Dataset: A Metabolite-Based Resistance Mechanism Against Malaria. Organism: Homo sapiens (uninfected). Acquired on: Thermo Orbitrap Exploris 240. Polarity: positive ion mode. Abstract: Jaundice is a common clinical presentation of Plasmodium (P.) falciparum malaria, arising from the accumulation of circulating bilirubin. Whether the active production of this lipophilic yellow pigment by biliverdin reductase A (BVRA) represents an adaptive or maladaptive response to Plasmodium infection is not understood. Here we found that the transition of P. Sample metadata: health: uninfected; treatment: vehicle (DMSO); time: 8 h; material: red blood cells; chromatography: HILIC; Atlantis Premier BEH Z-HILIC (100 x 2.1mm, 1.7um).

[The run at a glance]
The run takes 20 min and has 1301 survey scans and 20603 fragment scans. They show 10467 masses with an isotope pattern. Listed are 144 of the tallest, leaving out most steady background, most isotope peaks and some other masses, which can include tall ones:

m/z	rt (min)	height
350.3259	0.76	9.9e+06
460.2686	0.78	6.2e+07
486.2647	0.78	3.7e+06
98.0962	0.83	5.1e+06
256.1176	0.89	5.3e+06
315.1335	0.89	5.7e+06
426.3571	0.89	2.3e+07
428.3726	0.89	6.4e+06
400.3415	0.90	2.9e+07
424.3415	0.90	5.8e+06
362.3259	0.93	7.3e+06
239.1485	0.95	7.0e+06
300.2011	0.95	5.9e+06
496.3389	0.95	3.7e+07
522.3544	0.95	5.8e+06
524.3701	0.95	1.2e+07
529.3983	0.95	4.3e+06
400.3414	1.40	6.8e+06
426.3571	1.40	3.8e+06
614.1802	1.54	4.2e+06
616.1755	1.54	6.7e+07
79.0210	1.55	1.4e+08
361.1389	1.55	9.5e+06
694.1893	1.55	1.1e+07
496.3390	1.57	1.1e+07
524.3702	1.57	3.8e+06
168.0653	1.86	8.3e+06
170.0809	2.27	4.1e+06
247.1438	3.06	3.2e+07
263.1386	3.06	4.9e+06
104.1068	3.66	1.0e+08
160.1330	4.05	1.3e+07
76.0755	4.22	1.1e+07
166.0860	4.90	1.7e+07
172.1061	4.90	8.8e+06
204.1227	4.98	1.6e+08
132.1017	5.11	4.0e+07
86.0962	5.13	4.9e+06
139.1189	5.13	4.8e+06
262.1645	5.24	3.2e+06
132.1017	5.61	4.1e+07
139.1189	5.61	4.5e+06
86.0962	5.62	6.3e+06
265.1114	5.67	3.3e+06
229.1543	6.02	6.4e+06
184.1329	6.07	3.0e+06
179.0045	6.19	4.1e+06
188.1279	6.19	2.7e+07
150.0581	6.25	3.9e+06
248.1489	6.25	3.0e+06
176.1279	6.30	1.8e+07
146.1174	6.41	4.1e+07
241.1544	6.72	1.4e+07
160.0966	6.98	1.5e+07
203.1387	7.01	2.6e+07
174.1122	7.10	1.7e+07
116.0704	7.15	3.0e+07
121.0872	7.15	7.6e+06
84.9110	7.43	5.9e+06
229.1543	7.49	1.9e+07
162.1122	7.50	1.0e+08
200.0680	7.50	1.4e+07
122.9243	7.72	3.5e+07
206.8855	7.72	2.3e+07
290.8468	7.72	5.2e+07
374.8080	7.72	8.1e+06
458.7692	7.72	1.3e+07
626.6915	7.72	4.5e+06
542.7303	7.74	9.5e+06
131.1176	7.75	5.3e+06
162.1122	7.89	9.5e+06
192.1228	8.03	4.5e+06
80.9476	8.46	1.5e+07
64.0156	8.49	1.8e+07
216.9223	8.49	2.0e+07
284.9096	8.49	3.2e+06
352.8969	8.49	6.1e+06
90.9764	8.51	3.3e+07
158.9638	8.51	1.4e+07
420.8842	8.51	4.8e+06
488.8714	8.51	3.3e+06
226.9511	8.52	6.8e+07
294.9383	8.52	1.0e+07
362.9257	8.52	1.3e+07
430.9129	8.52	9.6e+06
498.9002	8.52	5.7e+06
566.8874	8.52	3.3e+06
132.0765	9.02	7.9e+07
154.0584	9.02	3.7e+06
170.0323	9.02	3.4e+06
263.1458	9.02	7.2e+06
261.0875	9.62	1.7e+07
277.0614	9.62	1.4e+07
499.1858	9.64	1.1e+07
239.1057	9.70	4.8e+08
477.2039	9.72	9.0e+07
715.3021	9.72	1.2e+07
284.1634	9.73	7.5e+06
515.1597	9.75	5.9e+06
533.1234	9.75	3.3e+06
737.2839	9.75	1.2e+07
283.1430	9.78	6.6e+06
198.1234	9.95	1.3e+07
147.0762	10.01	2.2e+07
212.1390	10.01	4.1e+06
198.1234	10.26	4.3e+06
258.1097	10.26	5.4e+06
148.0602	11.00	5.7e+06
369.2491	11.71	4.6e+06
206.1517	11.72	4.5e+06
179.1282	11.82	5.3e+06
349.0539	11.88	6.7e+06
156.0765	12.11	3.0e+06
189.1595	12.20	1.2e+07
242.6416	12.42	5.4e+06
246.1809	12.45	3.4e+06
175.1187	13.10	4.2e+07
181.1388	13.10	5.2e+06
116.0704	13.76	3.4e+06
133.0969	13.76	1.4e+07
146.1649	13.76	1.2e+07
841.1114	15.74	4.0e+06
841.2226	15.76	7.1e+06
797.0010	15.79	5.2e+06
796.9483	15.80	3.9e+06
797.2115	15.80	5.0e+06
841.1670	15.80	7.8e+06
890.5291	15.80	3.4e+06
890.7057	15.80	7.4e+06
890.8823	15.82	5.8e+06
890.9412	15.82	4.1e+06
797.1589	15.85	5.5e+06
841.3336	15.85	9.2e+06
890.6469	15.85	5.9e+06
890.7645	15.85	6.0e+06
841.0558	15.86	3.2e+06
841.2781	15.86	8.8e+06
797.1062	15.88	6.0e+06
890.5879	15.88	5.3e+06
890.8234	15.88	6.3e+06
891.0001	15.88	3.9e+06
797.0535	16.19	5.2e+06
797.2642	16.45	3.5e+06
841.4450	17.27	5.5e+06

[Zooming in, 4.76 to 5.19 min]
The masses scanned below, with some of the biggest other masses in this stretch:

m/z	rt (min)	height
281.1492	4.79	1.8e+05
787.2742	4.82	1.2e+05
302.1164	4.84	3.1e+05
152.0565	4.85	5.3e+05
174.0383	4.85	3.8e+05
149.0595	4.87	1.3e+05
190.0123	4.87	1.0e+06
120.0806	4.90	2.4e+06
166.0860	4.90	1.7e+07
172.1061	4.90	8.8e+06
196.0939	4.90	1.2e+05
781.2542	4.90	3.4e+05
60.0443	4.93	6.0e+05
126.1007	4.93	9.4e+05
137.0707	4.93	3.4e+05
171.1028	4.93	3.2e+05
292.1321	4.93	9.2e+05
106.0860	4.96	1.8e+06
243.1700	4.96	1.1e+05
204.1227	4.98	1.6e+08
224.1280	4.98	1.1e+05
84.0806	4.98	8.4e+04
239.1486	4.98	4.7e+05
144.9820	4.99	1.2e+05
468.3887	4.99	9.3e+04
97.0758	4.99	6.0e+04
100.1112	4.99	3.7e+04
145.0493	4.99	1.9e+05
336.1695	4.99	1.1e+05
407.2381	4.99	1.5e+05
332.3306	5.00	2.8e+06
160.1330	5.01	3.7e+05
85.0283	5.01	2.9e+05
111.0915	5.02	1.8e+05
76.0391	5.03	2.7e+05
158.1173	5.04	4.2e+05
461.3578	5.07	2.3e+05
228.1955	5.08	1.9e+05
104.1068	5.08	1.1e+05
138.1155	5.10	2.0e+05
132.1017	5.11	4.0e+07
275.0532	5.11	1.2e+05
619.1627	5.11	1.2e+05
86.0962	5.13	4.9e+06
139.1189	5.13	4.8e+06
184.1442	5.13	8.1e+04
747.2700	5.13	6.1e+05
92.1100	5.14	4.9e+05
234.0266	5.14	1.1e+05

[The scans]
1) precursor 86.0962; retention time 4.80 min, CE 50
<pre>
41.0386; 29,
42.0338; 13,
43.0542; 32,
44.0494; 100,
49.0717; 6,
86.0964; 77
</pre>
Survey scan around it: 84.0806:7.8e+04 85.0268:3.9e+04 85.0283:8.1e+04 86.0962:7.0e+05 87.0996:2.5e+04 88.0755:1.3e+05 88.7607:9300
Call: Composition C5H12N+; not identified further. May be an in-source fragment.
Peak formulas, by exact mass: 41.0386 C3H5+ (C2H7N lost); 42.0338 C2H4N+ (C3H8 lost); 43.0542 C3H7+ (C2H5N lost); 44.0494 C2H6N+ (C3H6 lost); 86.0964 C5H12N+ (precursor)

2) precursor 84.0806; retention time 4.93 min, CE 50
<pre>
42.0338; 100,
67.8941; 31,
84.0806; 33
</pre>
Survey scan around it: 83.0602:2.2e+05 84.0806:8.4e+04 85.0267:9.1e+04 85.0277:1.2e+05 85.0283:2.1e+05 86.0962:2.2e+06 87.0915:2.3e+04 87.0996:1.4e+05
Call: Ion C5H10N+, likely [M+H]+ of C5H9N; structure open. This scan alone may not settle the call.
Peak formulas, by exact mass: 42.0338 C2H4N+ (C3H6 lost); 84.0806 C5H10N+ (precursor)
Structure candidates for C5H9N [M+H]+, most likely first: Pentanenitrile, CCCCC#N, p=0.29; not listed, p=0.71

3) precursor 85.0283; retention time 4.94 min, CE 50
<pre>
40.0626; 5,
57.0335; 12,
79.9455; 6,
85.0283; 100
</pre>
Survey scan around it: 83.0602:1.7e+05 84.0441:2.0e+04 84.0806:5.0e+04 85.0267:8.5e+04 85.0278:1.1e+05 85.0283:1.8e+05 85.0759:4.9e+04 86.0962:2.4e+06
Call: Ion C4H5O2+, likely [M+H]+ of C4H4O2; structure open. The spectrum may be mixed.
Peak formulas, by exact mass: 57.0335 C3H5O+ (CO lost); 85.0283 C4H5O2+ (precursor)
Structure candidates for C4H4O2 [M+H]+, most likely first: 2(5H)-Furanone, O=C1C=CCO1, p=0.17; not listed, p=0.83

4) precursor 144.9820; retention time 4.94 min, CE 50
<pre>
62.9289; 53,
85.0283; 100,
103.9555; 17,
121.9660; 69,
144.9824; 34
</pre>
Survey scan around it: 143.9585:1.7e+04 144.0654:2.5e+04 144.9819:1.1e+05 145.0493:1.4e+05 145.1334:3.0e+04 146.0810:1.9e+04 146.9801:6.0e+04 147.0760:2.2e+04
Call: Likely inorganic or metal-containing ion. The spectrum may be mixed.

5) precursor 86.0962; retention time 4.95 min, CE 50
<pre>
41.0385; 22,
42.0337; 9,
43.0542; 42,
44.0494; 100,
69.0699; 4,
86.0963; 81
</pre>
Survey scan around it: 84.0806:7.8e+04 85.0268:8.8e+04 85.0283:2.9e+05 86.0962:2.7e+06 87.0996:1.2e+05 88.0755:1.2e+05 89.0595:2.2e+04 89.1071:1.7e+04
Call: Composition C5H12N+; not identified further. May be an in-source fragment.
Peak formulas, by exact mass: 41.0385 C3H5+ (C2H7N lost); 42.0337 C2H4N+ (C3H8 lost); 43.0542 C3H7+ (C2H5N lost); 44.0494 C2H6N+ (C3H6 lost); 86.0963 C5H12N+ (precursor)

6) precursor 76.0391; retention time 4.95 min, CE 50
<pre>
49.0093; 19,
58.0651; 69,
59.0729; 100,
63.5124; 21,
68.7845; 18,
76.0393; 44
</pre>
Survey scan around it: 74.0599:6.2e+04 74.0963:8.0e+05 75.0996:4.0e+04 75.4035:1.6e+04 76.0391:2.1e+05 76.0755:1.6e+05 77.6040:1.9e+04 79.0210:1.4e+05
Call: Best ion formula, uncertain: C2H6NO2+. Some main peaks are unassigned, so the spectrum may be mixed.

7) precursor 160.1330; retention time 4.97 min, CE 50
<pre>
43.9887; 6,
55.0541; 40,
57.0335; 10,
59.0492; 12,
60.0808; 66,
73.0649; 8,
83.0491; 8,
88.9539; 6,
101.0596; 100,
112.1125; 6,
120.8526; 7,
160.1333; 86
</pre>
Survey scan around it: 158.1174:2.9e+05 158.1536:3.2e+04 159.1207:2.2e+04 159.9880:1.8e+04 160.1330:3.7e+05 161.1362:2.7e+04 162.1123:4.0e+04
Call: Composition C8H18NO2+; not identified further.
Peak formulas, by exact mass: 55.0541 C4H7+; 57.0335 C3H5O+; 59.0492 C3H7O+; 60.0808 C3H10N+; 73.0649 C4H9O+ (C4H9NO lost); 83.0491 C5H7O+; 101.0596 C5H9O2+ (C3H9N lost); 112.1125 C7H14N+ (CH4O2 lost); 160.1333 C8H18NO2+ (precursor)

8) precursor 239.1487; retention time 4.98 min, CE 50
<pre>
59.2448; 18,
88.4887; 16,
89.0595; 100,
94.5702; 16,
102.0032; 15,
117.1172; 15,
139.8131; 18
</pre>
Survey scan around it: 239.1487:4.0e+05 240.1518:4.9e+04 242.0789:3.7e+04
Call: [M+H]+ of C10H22O6; best candidate, uncertain: pentaethylene glycol, OCCOCCOCCOCCOCCO.
Peak formulas, by exact mass: 89.0595 C4H9O2+
Structure candidates for C10H22O6 [M+H]+, most likely first: pentaethylene glycol, OCCOCCOCCOCCOCCO, p=0.52; not listed, p=0.48

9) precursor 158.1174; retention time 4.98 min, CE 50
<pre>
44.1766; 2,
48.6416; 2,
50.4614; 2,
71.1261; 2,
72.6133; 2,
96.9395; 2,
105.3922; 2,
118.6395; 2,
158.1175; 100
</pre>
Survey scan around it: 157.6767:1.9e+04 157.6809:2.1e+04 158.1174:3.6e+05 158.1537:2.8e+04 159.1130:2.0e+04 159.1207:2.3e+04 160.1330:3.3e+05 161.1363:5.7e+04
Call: Composition C8H16NO2+; not identified further. This scan alone may not settle the call.

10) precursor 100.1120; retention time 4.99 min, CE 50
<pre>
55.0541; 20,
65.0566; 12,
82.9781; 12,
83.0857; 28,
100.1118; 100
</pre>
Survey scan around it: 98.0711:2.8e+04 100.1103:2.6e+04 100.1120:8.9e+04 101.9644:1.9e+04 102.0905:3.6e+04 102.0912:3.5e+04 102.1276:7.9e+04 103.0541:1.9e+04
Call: Composition C6H14N+; not identified further.
Peak formulas, by exact mass: 55.0541 C4H7+ (C2H7N lost); 83.0857 C6H11+ (NH3 lost); 100.1118 C6H14N+ (precursor)

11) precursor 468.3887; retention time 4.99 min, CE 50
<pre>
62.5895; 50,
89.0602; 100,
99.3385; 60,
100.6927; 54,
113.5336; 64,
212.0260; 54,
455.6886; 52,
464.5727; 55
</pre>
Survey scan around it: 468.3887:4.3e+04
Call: Ion C24H54NO7+, likely [M+NH4]+ of C24H50O7; structure open. Some main peaks are unassigned, so the spectrum may be mixed.

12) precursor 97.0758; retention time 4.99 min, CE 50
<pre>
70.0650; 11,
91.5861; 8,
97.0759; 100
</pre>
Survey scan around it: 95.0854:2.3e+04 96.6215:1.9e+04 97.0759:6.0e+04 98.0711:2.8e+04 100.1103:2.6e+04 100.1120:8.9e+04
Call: Composition C5H9N2+; not identified further. This scan alone may not settle the call.
Peak formulas, by exact mass: 70.0650 C4H8N+ (HCN lost); 97.0759 C5H9N2+ (precursor)

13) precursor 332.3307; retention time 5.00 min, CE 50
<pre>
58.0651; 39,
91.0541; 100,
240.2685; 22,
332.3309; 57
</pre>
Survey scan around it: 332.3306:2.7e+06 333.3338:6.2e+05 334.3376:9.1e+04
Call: Benzyl-dimethyl-tetradecylammonium, CCCCCCCCCCCCCC[N+](C)(C)Cc1ccccc1 or a close isomer (C23H42N, [M]+). Likely class: Benzene and substituted derivatives.
Peak formulas, by exact mass: 58.0651 C3H8N+; 91.0541 C7H7+; 240.2685 C16H34N+ (C7H8 lost); 332.3309 C23H42N+ (precursor)

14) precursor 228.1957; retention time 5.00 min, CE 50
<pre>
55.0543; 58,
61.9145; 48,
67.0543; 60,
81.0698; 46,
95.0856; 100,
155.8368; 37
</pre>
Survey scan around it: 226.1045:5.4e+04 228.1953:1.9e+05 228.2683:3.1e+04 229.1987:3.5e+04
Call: Composition C13H26NO2+; not identified further.
Peak formulas, by exact mass: 55.0543 C4H7+; 67.0543 C5H7+; 81.0698 C6H9+; 95.0856 C7H11+

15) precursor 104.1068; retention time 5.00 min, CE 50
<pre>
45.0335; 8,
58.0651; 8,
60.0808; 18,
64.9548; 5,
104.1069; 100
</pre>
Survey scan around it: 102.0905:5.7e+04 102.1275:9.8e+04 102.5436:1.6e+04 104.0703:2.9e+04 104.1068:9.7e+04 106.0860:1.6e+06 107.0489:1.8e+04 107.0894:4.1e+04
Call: Composition C5H14NO+; not identified further. Likely class: Organonitrogen compounds.
Peak formulas, by exact mass: 45.0335 C2H5O+ (C3H9N lost); 58.0651 C3H8N+ (C2H6O lost); 60.0808 C3H10N+ (C2H4O lost); 104.1069 C5H14NO+ (precursor)

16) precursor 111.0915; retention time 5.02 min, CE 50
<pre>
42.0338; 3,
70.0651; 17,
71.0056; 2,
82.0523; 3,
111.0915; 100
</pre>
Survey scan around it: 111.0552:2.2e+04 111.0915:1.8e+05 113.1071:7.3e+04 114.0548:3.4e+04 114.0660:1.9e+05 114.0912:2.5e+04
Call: Composition C6H11N2+; not identified further.
Peak formulas, by exact mass: 42.0338 C2H4N+ (C4H7N lost); 70.0651 C4H8N+ (C2H3N lost); 111.0915 C6H11N2+ (precursor)

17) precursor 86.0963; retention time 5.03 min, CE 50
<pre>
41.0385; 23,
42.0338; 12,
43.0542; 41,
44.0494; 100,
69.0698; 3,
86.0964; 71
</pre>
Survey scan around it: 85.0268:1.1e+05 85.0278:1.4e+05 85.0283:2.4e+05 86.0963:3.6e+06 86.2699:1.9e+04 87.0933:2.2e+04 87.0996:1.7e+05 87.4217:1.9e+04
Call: Composition C5H12N+; not identified further. May be an in-source fragment.
Peak formulas, by exact mass: 41.0385 C3H5+ (C2H7N lost); 42.0338 C2H4N+ (C3H8 lost); 43.0542 C3H7+ (C2H5N lost); 44.0494 C2H6N+ (C3H6 lost); 86.0964 C5H12N+ (precursor)

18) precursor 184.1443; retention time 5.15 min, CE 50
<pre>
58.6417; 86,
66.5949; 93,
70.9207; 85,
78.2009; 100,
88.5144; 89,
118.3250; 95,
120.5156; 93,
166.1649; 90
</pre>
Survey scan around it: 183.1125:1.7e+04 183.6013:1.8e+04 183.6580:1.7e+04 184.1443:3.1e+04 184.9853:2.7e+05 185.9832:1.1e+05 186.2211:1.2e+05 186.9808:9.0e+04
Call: Best ion formula, uncertain: C9H18N3O+. Another ion of the same compound would help confirm this. Some main peaks are unassigned, so the spectrum may be mixed.

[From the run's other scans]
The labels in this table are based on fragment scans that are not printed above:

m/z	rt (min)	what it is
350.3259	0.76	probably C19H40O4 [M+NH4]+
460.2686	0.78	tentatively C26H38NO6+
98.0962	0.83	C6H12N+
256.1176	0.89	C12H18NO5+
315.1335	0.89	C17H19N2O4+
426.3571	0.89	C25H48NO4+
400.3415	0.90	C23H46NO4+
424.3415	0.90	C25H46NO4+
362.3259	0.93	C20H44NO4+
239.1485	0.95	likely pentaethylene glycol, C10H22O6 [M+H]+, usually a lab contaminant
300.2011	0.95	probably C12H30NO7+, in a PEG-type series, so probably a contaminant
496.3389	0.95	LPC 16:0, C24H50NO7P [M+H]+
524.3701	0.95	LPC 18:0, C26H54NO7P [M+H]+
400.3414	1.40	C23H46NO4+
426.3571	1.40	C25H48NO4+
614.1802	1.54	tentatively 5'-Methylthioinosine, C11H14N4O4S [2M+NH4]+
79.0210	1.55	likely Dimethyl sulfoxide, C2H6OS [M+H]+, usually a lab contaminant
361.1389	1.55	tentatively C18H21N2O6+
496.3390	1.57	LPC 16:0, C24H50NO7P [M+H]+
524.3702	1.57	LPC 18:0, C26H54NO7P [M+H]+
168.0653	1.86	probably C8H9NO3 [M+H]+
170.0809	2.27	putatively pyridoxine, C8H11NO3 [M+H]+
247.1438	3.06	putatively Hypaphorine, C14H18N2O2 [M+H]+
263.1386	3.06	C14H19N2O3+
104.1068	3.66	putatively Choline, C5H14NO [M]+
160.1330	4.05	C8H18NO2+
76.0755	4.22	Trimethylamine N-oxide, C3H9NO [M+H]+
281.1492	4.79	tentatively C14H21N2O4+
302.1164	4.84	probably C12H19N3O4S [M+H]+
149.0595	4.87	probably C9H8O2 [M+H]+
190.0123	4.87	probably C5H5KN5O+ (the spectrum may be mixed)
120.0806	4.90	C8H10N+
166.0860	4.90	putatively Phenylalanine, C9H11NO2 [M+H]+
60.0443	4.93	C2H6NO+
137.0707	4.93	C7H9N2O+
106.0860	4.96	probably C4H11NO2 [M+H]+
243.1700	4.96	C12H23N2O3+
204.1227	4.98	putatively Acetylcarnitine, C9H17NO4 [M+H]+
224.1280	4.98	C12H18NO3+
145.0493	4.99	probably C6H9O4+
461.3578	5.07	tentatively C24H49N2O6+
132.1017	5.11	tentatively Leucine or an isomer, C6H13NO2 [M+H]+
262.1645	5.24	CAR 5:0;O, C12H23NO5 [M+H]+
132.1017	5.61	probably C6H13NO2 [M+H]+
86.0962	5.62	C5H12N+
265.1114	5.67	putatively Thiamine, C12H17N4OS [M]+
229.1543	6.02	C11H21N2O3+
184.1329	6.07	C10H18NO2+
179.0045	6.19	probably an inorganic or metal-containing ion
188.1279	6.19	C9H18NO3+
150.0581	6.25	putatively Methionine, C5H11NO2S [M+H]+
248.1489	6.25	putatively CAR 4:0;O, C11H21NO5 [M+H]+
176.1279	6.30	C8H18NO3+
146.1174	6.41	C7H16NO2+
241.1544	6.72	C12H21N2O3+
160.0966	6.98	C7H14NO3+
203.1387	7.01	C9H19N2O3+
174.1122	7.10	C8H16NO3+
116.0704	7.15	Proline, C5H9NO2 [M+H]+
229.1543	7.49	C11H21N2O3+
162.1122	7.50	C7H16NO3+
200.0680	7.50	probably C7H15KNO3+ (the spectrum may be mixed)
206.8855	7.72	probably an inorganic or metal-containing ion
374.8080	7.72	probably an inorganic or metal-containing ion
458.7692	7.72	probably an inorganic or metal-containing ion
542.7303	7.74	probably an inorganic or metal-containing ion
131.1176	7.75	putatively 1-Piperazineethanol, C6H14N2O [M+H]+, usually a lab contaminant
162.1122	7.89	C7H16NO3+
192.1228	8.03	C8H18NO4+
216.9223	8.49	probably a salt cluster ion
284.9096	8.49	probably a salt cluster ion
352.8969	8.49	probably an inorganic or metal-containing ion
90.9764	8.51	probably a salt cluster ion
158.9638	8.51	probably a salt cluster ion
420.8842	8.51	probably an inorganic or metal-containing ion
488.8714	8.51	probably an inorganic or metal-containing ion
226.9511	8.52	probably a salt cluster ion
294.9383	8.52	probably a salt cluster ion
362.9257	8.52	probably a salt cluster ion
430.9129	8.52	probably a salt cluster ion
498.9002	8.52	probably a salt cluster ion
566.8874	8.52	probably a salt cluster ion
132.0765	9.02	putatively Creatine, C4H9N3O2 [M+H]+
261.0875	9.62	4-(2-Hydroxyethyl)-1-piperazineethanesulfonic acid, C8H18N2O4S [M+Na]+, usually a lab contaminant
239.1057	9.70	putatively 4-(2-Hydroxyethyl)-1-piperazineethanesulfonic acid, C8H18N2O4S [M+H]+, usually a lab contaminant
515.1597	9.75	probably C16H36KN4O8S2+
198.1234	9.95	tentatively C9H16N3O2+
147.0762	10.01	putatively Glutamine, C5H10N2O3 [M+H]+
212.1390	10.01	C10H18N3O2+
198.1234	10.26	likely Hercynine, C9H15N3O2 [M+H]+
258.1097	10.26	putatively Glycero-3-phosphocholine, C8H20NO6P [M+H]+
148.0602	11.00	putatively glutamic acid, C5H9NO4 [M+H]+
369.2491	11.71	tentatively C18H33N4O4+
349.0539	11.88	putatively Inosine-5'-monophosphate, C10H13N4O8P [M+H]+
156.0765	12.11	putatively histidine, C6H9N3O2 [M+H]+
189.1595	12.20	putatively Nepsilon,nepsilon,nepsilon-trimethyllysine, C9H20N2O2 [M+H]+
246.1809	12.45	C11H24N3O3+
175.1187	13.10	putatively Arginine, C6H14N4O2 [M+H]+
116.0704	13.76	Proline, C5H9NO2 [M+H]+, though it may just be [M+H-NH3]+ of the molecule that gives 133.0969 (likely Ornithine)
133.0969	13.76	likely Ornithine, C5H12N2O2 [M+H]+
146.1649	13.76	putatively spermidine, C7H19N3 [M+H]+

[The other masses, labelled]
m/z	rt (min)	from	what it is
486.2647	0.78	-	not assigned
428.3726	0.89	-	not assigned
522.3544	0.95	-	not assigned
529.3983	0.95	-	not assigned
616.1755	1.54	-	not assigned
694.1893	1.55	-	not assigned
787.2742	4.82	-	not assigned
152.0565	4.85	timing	probably [M+H]+ of the molecule that gives 190.0123 (C5H5N5O)
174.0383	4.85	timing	probably [M+Na]+ of the molecule that gives 190.0123 (C5H5N5O)
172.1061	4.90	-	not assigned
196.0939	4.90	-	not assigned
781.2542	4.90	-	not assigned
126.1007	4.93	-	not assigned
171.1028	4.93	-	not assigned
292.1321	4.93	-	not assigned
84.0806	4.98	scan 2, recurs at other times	probably C5H9N [M+H]+ (perhaps background, or a peak's tail)
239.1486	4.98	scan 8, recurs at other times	tentatively pentaethylene glycol, C10H22O6 [M+H]+, usually a lab contaminant (perhaps background, or a peak's tail)
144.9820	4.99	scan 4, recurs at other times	probably an inorganic or metal-containing ion (perhaps background, or a peak's tail)
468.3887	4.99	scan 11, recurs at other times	probably C24H50O7 [M+NH4]+ (the spectrum may be mixed) (perhaps background, or a peak's tail)
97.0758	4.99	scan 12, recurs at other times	probably C5H9N2+ (perhaps background, or a peak's tail)
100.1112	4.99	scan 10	C6H14N+
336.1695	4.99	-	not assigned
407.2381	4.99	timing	probably [2M+H]+ of the molecule that gives 204.1227 (putatively Acetylcarnitine)
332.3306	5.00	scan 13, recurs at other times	Benzyl-dimethyl-tetradecylammonium or an isomer, C23H42N [M]+, usually a lab contaminant (perhaps background, or a peak's tail)
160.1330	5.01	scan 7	C8H18NO2+
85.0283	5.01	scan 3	probably C4H4O2 [M+H]+ (the spectrum may be mixed)
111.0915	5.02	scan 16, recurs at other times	C6H11N2+ (perhaps background, or a peak's tail)
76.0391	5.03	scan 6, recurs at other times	tentatively C2H6NO2+ (the spectrum may be mixed) (perhaps background, or a peak's tail)
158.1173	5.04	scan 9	probably C8H16NO2+
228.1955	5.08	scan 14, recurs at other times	C13H26NO2+ (perhaps background, or a peak's tail)
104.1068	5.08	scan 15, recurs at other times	C5H14NO+ (perhaps background, or a peak's tail)
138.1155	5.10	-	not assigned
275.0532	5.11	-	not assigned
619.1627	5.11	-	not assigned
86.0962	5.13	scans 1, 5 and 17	C5H12N+
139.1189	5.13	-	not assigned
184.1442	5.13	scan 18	tentatively C9H18N3O+ (the spectrum may be mixed)
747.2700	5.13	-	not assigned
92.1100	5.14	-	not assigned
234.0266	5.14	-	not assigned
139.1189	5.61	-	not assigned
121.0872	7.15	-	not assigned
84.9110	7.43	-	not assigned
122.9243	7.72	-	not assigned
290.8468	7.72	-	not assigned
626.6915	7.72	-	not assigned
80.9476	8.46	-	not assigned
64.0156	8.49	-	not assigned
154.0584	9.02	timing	probably [M+Na]+ of the molecule that gives 132.0765 (putatively Creatine)
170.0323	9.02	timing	probably [M+K]+ of the molecule that gives 132.0765 (putatively Creatine)
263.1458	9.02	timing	probably [2M+H]+ of the molecule that gives 132.0765 (putatively Creatine)
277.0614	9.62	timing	probably [M+K]+ of the molecule that gives 261.0875 (C8H18N2O4S), usually a lab contaminant
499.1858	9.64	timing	probably [2M+Na]+ of the molecule that gives 261.0875 (C8H18N2O4S), usually a lab contaminant
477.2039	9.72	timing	probably [2M+H]+ of the molecule that gives 239.1057 (C8H18N2O4S), usually a lab contaminant
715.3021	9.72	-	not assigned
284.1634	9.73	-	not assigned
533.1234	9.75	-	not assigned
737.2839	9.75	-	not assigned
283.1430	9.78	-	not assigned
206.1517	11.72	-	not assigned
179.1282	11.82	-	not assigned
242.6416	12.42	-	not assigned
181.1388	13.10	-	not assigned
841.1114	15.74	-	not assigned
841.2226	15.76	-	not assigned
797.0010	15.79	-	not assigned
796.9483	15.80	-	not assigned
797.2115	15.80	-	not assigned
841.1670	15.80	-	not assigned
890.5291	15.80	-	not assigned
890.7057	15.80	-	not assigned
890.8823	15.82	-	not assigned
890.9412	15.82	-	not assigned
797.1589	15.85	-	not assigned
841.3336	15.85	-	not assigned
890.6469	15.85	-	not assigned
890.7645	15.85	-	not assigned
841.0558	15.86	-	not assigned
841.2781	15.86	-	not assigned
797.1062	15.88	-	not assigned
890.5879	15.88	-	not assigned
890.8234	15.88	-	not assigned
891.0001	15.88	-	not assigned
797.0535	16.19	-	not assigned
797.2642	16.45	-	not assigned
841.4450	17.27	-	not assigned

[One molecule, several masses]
- At 4.87 min, 3 masses probably come from one molecule, C5H5N5O: 190.0123 [M+K]+, 152.0565 [M+H]+ and 174.0383 [M+Na]+.
- At 4.98 min, 2 masses probably come from one molecule, putatively Acetylcarnitine (C9H17NO4): 204.1227 [M+H]+ and 407.2381 [2M+H]+.
- At 9.02 min, 4 masses probably come from one molecule, putatively Creatine (C4H9N3O2): 132.0765 [M+H]+, 154.0584 [M+Na]+, 170.0323 [M+K]+ and 263.1458 [2M+H]+.
- At 9.62 min, 3 masses probably come from one molecule, 4-(2-Hydroxyethyl)-1-piperazineethanesulfonic acid (C8H18N2O4S), usually a lab contaminant: 261.0875 [M+Na]+, 277.0614 [M+K]+ and 499.1858 [2M+Na]+.
- At 9.70 min, 2 masses probably come from one molecule, putatively 4-(2-Hydroxyethyl)-1-piperazineethanesulfonic acid (C8H18N2O4S), usually a lab contaminant: 239.1057 [M+H]+ and 477.2039 [2M+H]+.